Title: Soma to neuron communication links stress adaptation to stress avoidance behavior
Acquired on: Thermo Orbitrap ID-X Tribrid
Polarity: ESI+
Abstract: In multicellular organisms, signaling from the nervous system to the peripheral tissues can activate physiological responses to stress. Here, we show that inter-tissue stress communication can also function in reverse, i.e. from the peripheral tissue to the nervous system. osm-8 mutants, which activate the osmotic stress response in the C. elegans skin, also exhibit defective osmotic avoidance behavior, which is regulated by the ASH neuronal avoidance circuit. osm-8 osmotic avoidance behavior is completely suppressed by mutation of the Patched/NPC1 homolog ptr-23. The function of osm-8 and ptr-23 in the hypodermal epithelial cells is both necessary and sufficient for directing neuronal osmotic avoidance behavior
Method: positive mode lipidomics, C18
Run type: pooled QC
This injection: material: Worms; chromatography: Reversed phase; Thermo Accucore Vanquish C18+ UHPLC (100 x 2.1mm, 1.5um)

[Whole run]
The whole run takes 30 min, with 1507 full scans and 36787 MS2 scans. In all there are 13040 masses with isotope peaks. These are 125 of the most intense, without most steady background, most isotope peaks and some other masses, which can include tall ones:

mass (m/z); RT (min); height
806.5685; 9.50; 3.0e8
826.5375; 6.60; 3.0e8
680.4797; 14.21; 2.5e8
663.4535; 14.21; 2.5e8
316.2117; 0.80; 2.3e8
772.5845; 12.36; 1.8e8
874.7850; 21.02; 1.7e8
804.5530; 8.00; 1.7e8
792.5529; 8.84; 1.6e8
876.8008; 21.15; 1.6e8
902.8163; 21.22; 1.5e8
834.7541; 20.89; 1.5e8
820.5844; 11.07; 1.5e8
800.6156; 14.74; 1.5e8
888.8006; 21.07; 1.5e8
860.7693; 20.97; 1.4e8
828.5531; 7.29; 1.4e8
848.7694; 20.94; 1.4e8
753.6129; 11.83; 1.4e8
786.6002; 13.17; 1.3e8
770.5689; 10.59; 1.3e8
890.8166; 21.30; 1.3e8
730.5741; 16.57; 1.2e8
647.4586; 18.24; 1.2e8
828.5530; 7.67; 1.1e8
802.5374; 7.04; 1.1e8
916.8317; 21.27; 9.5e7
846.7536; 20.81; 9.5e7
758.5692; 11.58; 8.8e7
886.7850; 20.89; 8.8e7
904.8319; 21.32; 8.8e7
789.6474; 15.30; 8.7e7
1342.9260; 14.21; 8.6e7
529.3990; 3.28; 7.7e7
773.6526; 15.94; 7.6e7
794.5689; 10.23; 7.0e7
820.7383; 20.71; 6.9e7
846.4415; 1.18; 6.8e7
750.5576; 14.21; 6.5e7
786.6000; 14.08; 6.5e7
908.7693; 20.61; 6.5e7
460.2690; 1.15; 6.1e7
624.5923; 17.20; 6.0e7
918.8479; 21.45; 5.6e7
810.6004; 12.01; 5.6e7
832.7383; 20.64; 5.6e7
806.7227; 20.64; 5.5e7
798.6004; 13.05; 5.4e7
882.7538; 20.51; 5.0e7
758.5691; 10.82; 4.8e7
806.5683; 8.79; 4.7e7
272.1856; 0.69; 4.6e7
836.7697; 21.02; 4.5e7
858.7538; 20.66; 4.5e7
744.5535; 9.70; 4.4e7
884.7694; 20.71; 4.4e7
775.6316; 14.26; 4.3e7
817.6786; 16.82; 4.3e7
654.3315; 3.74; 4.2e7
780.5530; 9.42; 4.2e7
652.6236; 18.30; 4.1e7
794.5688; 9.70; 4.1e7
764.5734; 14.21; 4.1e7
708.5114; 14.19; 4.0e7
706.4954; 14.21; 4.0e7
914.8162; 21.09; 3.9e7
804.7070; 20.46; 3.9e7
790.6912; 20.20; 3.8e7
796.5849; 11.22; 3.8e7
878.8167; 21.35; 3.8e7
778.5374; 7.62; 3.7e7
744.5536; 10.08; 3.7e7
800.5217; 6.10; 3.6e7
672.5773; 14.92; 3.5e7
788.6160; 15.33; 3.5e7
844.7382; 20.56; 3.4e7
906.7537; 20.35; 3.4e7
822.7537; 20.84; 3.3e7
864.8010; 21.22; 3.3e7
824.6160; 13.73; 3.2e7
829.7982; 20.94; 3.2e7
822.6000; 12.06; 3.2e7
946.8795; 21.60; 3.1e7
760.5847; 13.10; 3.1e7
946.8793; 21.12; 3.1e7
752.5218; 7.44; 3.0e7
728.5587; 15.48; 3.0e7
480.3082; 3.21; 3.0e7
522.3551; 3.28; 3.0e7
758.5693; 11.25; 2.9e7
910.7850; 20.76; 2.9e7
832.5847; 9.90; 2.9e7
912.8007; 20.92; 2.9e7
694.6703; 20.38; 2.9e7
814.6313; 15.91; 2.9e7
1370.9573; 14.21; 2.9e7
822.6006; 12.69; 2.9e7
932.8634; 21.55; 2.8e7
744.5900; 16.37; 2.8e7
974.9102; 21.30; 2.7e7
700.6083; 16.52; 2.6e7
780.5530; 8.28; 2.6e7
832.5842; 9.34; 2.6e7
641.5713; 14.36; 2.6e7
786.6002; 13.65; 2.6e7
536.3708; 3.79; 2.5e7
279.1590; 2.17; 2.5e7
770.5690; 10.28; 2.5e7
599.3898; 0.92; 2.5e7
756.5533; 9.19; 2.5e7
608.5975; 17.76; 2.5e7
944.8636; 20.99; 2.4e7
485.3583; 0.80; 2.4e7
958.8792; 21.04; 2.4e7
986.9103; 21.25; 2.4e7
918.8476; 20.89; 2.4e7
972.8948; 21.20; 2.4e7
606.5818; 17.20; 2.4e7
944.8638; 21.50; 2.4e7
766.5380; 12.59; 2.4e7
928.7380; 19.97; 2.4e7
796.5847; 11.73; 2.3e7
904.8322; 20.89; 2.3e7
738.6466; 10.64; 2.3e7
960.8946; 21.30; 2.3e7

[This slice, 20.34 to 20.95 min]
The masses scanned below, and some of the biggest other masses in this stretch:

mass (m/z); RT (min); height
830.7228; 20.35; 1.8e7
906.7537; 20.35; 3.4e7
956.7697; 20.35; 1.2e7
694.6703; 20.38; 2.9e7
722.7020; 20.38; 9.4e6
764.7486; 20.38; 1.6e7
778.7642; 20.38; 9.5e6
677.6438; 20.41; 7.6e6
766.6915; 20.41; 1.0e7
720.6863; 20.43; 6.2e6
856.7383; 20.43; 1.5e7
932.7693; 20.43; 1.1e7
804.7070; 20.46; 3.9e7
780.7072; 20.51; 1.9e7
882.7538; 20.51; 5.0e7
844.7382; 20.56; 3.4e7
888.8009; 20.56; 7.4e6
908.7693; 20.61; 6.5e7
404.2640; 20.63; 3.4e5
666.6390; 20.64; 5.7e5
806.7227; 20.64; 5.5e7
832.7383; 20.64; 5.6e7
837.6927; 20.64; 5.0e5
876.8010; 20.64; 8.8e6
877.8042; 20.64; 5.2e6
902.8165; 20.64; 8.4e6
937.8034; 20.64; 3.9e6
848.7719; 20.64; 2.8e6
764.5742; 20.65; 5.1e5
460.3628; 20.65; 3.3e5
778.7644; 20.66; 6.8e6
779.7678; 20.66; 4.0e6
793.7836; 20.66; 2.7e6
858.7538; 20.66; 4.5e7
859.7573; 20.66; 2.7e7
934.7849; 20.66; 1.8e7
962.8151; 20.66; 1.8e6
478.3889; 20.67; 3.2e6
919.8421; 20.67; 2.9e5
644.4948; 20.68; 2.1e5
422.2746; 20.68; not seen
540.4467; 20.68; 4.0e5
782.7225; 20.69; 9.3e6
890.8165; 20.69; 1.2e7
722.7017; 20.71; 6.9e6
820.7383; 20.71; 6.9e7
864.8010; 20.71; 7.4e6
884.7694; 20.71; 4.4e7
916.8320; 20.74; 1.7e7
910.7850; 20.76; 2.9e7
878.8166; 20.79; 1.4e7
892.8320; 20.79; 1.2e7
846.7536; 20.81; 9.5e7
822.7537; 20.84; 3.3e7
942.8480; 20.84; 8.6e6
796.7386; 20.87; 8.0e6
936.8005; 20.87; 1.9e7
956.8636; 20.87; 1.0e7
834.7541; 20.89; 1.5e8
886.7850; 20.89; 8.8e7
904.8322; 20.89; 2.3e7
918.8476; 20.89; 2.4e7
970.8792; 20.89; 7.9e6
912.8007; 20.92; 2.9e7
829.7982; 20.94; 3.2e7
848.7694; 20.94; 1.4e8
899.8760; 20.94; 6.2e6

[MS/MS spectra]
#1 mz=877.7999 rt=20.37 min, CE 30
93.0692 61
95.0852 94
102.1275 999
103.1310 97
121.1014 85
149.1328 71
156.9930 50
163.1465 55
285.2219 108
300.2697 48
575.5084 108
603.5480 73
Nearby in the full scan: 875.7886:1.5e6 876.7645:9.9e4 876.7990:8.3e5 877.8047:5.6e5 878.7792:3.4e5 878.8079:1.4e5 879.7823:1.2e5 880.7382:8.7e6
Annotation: By mass alone: 121.1014 C9H13+, 102.1275 C6H16N+, 95.0852 C7H11+, 93.0692 C7H9+. No formula scored well. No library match.

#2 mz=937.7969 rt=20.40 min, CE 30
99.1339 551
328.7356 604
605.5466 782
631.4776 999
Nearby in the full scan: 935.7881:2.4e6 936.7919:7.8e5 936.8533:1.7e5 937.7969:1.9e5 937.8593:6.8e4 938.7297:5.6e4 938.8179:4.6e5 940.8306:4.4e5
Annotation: The ion is C59H105N2O6+. This ion alone may not settle the call.
Annotated peaks: 605.5466 = C34H73N2O6+; 631.4776 = C38H65NO6+•

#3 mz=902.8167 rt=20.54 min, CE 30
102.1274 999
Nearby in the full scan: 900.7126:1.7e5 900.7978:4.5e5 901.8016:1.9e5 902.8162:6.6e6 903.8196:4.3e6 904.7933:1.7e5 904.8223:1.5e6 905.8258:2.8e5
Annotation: The ion is C57H108NO6+. Likely class: Glycerolipids. This scan alone may not settle the call.

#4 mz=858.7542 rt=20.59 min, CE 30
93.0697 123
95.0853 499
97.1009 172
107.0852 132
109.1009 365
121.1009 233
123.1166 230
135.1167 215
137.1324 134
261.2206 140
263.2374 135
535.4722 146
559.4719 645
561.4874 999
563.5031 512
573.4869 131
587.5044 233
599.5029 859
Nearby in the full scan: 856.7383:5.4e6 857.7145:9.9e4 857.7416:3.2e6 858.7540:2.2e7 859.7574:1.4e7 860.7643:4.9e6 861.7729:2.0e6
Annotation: Lipid: TG 51:4 (C54H96O6, [M+NH4]+). Sum composition; the individual chains are not resolved.
Annotated peaks: 93.0697 = C7H9+; 95.0853 = C7H11+; 97.1009 = C7H13+; 107.0852 = C8H11+; 109.1009 = C8H13+; 121.1009 = C9H13+; 123.1166 = C9H15+; 135.1167 = C10H15+; 137.1324 = C10H17+; 261.2206 = C18H29O+; 263.2374 = C18H31O+; 535.4722 = C34H63O4+; 559.4719 = C36H63O4+; 561.4874 = C36H65O4+; 563.5031 = C36H67O4+; 573.4869 = C37H65O4+; 599.5029 = C39H67O4+

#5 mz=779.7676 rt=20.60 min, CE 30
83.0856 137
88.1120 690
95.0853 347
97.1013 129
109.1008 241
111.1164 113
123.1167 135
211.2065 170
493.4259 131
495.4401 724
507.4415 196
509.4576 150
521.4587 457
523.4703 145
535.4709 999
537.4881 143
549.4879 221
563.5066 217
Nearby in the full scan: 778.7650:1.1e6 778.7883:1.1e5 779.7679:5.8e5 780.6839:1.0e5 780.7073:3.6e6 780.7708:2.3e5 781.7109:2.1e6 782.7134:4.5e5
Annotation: Ion formula probably C50H100NO4+. What was isolated is the M+1 isotope of that ion.

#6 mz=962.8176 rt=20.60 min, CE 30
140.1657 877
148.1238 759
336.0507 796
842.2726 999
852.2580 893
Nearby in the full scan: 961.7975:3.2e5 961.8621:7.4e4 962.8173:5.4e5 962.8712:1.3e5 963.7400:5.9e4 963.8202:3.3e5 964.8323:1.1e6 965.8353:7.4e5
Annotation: Ion formula probably C62H108NO6+. This scan alone may not settle the call. Much of the strong signal is not assigned to this ion.

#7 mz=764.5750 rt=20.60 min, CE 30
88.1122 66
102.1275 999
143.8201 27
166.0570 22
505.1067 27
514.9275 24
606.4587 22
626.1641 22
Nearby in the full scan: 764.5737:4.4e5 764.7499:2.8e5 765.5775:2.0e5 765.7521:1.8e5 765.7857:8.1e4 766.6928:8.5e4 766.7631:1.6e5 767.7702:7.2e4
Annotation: By mass alone: 102.1275 C6H16N+, 88.1122 C5H14N+. No formula scored well. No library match.

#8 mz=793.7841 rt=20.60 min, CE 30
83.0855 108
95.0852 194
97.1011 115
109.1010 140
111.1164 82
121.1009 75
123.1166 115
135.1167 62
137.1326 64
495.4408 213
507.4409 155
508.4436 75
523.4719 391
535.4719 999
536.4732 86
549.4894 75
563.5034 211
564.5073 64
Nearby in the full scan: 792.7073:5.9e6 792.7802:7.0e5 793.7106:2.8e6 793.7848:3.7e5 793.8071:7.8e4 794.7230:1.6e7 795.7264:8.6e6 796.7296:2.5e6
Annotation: Ion formula probably C51H102NO4+. What was isolated is the M+1 isotope of that ion. The spectrum may be mixed.

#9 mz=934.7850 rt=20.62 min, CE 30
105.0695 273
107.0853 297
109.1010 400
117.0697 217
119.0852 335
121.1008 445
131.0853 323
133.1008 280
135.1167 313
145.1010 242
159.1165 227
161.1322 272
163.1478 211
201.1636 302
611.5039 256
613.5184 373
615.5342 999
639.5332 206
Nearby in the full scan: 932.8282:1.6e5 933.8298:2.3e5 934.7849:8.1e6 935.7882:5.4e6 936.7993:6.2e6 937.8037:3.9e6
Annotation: [M+NH4]+ of TG 57:8, C60H100O6 (rule-based lipid annotation). Sum composition; the individual chains are not resolved.
Annotated peaks: 105.0695 = C8H9+; 107.0853 = C8H11+; 109.1010 = C8H13+; 117.0697 = C9H9+; 119.0852 = C9H11+; 121.1008 = C9H13+; 131.0853 = C10H11+; 133.1008 = C10H13+; 135.1167 = C10H15+; 145.1010 = C11H13+; 159.1165 = C12H15+; 161.1322 = C12H17+; 163.1478 = C12H19+; 201.1636 = C15H21+; 611.5039 = C40H67O4+; 613.5184 = C40H69O4+; 615.5342 = C40H71O4+; 639.5332 = C42H71O4+

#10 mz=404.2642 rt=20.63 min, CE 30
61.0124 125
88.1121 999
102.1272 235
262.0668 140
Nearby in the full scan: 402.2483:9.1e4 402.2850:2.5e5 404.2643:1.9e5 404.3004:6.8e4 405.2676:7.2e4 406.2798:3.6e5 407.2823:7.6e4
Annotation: Ion formula probably C20H38NO7+. This ion alone may not settle the call.
Annotated peaks: 88.1121 = C5H14N+; 102.1272 = C6H16N+

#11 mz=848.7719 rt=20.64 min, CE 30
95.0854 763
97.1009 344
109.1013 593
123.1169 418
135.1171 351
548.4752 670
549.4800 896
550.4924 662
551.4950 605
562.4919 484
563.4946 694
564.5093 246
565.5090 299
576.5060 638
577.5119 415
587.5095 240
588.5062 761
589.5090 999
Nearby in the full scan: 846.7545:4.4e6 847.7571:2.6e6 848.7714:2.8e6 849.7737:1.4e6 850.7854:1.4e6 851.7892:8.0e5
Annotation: Ion formula probably C53H102NO6+.

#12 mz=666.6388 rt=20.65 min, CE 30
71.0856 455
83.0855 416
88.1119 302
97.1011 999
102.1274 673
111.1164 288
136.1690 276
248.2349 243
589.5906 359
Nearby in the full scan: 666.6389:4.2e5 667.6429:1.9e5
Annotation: The ion is C42H84NO4+.
Annotated peaks: 71.0856 = C5H11+; 83.0855 = C6H11+; 97.1011 = C7H13+; 111.1164 = C8H15+; 589.5906 = C40H77O2+ (C2H7NO2 lost)

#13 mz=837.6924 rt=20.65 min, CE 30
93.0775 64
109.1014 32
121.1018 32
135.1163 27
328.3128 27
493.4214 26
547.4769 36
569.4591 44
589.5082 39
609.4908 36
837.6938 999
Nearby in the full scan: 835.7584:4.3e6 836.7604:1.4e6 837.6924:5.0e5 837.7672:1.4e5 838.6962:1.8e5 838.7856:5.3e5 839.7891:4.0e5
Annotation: The ion is C52H94NaO6+. This scan alone may not settle the call.

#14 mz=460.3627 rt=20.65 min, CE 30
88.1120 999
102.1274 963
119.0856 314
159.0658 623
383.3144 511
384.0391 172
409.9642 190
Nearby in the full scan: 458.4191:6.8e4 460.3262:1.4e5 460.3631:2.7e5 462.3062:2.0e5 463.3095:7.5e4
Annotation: The ion is C25H50NO6+.
Annotated peaks: 119.0856 = C9H11+; 159.0658 = C7H11O4+; 383.3144 = C23H43O4+ (C2H7NO2 lost)

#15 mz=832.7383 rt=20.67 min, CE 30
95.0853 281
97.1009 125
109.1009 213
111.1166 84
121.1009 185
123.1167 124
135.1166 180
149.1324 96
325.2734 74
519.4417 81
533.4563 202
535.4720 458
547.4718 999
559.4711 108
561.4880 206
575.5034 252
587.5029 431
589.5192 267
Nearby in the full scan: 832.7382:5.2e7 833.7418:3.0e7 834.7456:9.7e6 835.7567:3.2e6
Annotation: [M+NH4]+ of TG 49:3, C52H94O6 (rule-based lipid annotation). Only the total of carbons and double bonds is known.
Annotated peaks: 95.0853 = C7H11+; 97.1009 = C7H13+; 109.1009 = C8H13+; 111.1166 = C8H15+; 121.1009 = C9H13+; 123.1167 = C9H15+; 135.1166 = C10H15+; 149.1324 = C11H17+; 325.2734 = C20H37O3+; 533.4563 = C34H61O4+; 535.4720 = C34H63O4+; 547.4718 = C35H63O4+; 559.4711 = C36H63O4+; 561.4880 = C36H65O4+; 575.5034 = C37H67O4+; 587.5029 = C38H67O4+; 589.5192 = C38H69O4+

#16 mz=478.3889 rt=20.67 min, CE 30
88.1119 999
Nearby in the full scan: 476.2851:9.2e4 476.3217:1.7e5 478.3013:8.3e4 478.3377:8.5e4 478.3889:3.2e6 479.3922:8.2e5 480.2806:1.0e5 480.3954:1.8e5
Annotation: The ion is C29H52NO4+. Likely class: Steroids and steroid derivatives.
Annotated peaks: 88.1119 = C5H14N+

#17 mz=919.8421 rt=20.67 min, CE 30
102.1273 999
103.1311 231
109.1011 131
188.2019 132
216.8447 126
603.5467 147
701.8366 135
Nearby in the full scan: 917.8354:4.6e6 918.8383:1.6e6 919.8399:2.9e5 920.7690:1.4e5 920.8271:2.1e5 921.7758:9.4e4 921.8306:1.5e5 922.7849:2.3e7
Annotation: The ion is C57H111N2O6+. This ion alone may not settle the call.
Annotated peaks: 102.1273 = C6H16N+; 109.1011 = C8H13+

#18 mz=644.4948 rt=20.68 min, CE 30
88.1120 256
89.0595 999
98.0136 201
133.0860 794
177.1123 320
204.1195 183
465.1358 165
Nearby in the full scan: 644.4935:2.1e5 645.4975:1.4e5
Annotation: The ion is C32H70NO11+. Likely class: Organooxygen compounds.
Annotated peaks: 89.0595 = C4H9O2+; 133.0860 = C6H13O3+; 177.1123 = C8H17O4+

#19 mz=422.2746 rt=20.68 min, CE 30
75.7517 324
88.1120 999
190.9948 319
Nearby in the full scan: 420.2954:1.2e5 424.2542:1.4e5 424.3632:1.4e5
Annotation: Ion formula probably C20H40NO8+. This ion alone may not settle the call.
Annotated peaks: 88.1120 = C5H14N+

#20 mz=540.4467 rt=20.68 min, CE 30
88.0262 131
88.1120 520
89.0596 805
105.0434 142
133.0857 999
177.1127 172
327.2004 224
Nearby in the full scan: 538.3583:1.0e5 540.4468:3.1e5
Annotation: The ion is C28H62NO8+. Likely class: Organooxygen compounds.
Annotated peaks: 327.2004 = C14H31O8+

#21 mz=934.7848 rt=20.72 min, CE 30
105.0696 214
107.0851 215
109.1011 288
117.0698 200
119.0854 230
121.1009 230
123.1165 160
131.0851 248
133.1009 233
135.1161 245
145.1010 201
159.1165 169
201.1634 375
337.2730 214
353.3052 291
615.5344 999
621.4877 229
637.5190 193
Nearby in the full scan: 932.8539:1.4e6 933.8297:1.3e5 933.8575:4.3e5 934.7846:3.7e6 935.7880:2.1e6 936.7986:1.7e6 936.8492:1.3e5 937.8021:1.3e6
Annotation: Ion C60H104NO6+, likely [M+NH4]+ of C60H100O6; structure open. Likely class: Glycerolipids.
Annotated peaks: 105.0696 = C8H9+; 107.0851 = C8H11+; 109.1011 = C8H13+; 117.0698 = C9H9+; 119.0854 = C9H11+; 121.1009 = C9H13+; 123.1165 = C9H15+; 131.0851 = C10H11+; 133.1009 = C10H13+; 135.1161 = C10H15+; 145.1010 = C11H13+; 159.1165 = C12H15+; 201.1634 = C15H21+; 337.2730 = C21H37O3+; 353.3052 = C22H41O3+; 615.5344 = C40H71O4+; 621.4877 = C41H65O4+; 637.5190 = C42H69O4+

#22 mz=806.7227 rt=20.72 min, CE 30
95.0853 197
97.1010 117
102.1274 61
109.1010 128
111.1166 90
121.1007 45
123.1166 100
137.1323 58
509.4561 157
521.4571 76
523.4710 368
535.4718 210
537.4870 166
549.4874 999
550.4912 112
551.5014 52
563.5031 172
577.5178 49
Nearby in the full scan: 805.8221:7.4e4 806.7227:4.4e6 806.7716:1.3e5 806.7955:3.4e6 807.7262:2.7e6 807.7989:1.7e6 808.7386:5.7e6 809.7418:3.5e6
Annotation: The ion is C50H96NO6+. Likely class: Glycerolipids.
Annotated peaks: 95.0853 = C7H11+; 97.1010 = C7H13+; 109.1010 = C8H13+; 111.1166 = C8H15+; 121.1007 = C9H13+; 123.1166 = C9H15+; 137.1323 = C10H17+; 509.4561 = C32H61O4+; 523.4710 = C33H63O4+; 535.4718 = C34H63O4+; 537.4870 = C34H65O4+; 549.4874 = C35H65O4+; 551.5014 = C35H67O4+; 563.5031 = C36H67O4+; 577.5178 = C37H69O4+

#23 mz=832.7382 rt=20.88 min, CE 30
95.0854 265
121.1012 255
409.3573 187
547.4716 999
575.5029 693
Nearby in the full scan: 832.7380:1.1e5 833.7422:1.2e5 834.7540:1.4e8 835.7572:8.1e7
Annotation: [M+NH4]+ of TG 49:3, C52H94O6 (rule-based lipid annotation). Sum composition; the individual chains are not resolved.
Annotated peaks: 95.0854 = C7H11+; 121.1012 = C9H13+; 547.4716 = C35H63O4+; 575.5029 = C37H67O4+

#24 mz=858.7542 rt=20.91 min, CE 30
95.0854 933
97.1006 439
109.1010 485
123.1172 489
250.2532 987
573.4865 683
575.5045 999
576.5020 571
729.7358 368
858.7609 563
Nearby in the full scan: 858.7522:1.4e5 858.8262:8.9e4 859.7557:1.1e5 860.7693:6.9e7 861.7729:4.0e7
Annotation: Formula only (level 4): ion C54H100NO6+; adduct uncertain.
Annotated peaks: 95.0854 = C7H11+; 97.1006 = C7H13+; 109.1010 = C8H13+; 123.1172 = C9H15+; 250.2532 = C17H32N+; 573.4865 = C37H65O4+; 858.7609 = precursor

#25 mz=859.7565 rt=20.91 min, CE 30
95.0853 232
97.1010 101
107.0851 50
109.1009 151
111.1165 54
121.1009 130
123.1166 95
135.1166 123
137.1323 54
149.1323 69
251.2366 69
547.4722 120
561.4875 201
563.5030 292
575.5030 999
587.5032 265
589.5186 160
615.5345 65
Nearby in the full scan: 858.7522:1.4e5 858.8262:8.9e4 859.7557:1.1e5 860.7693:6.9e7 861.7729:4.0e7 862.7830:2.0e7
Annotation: Ion formula probably C54H100NO6+.

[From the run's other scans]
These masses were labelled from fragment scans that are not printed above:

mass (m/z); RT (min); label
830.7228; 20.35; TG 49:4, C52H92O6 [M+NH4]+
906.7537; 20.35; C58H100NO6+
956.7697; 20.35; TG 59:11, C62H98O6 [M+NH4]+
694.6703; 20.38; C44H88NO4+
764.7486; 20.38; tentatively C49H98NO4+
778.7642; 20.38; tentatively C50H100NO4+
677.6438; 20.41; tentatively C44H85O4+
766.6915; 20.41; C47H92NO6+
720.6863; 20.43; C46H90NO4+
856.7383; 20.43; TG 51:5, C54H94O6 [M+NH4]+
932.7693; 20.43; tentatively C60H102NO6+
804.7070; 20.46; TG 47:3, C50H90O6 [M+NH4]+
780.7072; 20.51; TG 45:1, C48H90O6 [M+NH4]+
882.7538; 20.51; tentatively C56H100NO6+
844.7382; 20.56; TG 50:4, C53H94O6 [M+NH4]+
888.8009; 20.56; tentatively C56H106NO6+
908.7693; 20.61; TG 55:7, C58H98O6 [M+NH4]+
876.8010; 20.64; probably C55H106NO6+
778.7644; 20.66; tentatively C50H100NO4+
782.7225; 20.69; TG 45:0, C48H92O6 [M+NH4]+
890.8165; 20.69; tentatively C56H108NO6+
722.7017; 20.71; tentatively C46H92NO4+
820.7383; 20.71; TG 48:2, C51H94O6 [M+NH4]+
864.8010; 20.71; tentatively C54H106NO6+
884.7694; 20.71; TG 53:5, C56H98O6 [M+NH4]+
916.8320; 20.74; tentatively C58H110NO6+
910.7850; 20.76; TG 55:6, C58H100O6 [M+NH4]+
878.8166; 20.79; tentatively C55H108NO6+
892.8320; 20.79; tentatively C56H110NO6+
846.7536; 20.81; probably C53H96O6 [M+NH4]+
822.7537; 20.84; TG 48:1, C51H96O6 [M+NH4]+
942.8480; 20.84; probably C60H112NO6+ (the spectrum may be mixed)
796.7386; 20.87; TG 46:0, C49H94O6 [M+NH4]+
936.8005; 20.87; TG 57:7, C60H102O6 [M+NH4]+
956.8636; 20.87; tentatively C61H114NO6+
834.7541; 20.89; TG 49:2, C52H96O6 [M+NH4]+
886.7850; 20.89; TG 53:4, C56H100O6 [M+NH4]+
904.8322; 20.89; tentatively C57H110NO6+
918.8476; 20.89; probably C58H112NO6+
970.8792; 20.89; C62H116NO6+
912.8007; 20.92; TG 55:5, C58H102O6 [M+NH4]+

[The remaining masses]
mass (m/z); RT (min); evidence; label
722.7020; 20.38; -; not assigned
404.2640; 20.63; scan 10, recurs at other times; tentatively C20H38NO7+ (perhaps background, or a peak's tail)
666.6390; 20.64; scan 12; C42H84NO4+
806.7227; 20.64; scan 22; C50H96NO6+
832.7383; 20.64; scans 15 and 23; TG 49:3, C52H94O6 [M+NH4]+
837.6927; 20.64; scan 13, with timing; probably [M+Na]+ of the molecule that gives 832.7383 (TG 49:3)
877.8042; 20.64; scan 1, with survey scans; probably an isotope peak of 876.8010
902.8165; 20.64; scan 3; probably C57H108NO6+
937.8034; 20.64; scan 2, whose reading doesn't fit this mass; not assigned
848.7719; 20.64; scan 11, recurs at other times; tentatively C53H102NO6+ (perhaps background, or a peak's tail)
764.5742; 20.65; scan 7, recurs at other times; not assigned (perhaps background, or a peak's tail)
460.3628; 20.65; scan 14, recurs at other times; C25H50NO6+ (perhaps background, or a peak's tail)
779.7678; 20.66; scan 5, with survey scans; probably an isotope peak of 778.7644
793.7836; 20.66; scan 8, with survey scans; probably an isotope peak of 792.7801
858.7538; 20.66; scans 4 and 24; TG 51:4, C54H96O6 [M+NH4]+
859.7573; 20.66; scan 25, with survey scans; probably an isotope peak of 858.7538
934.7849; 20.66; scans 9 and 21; TG 57:8, C60H100O6 [M+NH4]+
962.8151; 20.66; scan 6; tentatively C62H108NO6+ (the spectrum may be mixed)
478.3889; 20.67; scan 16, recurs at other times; C29H52NO4+ (perhaps background, or a peak's tail)
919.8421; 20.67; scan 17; probably C57H111N2O6+
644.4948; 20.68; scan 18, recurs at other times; C32H70NO11+ (perhaps background, or a peak's tail)
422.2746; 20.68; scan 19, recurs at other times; tentatively C20H40NO8+ (not in the survey scan, so doubtful) (perhaps background, or a peak's tail)
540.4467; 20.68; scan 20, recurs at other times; C28H62NO8+ (perhaps background, or a peak's tail)
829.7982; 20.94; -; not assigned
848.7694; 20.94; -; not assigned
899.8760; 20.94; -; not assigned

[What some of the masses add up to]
- At 20.64 min, 2 masses probably come from one molecule, TG 49:3 (C52H94O6): 832.7383 [M+NH4]+ and 837.6927 [M+Na]+.